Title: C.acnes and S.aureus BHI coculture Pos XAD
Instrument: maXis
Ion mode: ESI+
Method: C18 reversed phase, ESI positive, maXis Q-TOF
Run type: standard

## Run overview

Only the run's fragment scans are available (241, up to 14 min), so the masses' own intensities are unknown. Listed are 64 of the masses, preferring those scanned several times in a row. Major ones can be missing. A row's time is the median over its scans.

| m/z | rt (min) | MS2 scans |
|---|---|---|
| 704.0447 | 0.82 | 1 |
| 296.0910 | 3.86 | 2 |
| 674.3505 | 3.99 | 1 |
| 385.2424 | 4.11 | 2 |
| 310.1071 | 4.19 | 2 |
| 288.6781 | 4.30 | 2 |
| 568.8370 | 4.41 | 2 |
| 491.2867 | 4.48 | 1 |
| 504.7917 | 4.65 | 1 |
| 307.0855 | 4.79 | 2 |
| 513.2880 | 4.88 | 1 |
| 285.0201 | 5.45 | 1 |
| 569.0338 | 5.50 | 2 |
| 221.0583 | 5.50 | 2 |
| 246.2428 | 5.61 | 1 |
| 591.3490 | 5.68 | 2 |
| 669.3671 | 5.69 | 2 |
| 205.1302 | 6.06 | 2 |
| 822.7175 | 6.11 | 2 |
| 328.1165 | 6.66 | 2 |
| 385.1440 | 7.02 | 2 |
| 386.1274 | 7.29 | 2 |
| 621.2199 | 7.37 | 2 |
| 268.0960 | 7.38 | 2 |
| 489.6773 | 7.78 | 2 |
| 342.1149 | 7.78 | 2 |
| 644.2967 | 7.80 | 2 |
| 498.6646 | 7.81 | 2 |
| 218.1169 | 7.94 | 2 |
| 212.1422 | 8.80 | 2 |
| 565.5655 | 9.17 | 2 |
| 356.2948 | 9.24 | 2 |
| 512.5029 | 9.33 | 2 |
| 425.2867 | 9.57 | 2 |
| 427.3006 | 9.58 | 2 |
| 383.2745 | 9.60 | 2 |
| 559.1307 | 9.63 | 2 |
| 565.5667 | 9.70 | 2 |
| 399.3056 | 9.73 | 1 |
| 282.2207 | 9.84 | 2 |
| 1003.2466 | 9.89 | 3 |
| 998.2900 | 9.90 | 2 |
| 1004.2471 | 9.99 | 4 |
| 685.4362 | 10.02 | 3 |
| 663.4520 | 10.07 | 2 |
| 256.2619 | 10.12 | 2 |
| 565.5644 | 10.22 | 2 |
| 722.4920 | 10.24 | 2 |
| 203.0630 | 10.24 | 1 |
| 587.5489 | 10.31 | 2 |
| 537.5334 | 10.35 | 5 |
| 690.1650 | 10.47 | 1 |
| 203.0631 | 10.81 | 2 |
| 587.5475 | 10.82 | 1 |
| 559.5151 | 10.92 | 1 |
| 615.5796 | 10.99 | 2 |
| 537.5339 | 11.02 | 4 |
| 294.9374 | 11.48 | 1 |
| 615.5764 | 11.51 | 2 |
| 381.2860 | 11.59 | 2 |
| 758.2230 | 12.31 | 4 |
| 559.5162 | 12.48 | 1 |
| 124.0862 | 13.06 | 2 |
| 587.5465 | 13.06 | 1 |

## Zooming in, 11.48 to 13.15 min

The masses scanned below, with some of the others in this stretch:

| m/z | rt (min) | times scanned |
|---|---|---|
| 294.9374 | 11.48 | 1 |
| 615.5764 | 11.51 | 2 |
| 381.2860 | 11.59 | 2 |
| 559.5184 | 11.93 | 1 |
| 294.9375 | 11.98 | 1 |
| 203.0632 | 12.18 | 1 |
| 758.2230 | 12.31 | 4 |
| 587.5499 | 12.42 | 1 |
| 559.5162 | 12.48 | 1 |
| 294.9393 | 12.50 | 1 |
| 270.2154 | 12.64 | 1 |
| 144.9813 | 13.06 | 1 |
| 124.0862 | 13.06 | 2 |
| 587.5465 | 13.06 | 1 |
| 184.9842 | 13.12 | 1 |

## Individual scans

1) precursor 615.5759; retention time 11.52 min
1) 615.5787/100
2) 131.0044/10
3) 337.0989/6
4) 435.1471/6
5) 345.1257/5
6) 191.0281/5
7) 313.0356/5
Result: Tentative composition C38H76N2NaO2+. Another ion of the same compound would help confirm this.

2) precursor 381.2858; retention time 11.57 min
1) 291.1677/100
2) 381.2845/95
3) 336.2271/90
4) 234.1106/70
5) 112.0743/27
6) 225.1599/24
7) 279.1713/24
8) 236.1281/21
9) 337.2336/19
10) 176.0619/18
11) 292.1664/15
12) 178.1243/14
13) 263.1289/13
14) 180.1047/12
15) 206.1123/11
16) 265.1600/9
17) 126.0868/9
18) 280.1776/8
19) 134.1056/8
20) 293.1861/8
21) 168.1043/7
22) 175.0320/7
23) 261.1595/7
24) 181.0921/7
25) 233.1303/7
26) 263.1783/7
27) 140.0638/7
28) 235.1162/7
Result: Tentative composition C20H37N4O3+. A better scan would help confirm this.

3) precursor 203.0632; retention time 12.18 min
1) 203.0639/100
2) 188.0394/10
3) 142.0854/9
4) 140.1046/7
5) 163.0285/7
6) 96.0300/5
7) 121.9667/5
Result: C11H11N2S+; most likely C11H10N2S as [M+H]+. No structure assigned.

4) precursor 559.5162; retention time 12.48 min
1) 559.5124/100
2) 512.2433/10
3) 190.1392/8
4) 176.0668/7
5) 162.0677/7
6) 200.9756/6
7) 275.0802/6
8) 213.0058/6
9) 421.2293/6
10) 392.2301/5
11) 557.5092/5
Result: Tentative composition C34H68N2NaO2+. Another ion of the same compound would help confirm this.

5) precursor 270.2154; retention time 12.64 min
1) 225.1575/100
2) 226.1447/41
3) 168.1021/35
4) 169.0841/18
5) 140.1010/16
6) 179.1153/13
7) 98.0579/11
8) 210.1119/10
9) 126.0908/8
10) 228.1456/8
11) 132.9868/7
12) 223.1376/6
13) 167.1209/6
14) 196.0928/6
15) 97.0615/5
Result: Tentative composition C14H28N3O2+. A better scan would help confirm this.

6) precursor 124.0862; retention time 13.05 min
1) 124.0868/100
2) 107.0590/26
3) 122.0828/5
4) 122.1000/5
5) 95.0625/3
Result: Ion formula C6H10N3+; adduct and structure open. A better scan would help confirm this.

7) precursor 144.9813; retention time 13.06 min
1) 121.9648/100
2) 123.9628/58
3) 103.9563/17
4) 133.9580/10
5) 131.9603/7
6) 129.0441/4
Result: Likely inorganic or metal-containing ion. Estimated probability 0.80.

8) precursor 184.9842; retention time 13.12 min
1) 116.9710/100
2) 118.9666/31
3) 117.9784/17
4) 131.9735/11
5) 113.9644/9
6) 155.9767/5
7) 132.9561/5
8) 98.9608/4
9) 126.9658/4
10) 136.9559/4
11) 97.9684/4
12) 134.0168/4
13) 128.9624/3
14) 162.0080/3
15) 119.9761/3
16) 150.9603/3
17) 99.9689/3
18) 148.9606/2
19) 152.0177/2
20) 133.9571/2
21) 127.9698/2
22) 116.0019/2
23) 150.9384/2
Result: Likely inorganic or metal-containing ion. Estimated probability 0.80.

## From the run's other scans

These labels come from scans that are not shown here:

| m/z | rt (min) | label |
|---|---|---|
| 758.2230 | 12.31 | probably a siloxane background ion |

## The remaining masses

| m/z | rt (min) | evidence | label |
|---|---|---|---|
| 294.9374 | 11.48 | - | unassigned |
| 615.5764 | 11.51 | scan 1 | tentatively C38H76N2NaO2+ |
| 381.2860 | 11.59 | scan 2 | tentatively C20H37N4O3+ |
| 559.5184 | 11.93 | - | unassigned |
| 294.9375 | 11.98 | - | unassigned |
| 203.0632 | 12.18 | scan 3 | probably C11H10N2S [M+H]+ |
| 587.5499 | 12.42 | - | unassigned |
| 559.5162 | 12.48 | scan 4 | tentatively C34H68N2NaO2+ |
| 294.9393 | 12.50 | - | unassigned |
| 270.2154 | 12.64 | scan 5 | tentatively C14H28N3O2+ |
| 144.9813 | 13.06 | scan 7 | probably an inorganic or metal-containing ion |
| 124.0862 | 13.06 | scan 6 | probably C6H10N3+ |
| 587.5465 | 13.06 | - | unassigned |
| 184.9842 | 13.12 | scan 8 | probably an inorganic or metal-containing ion |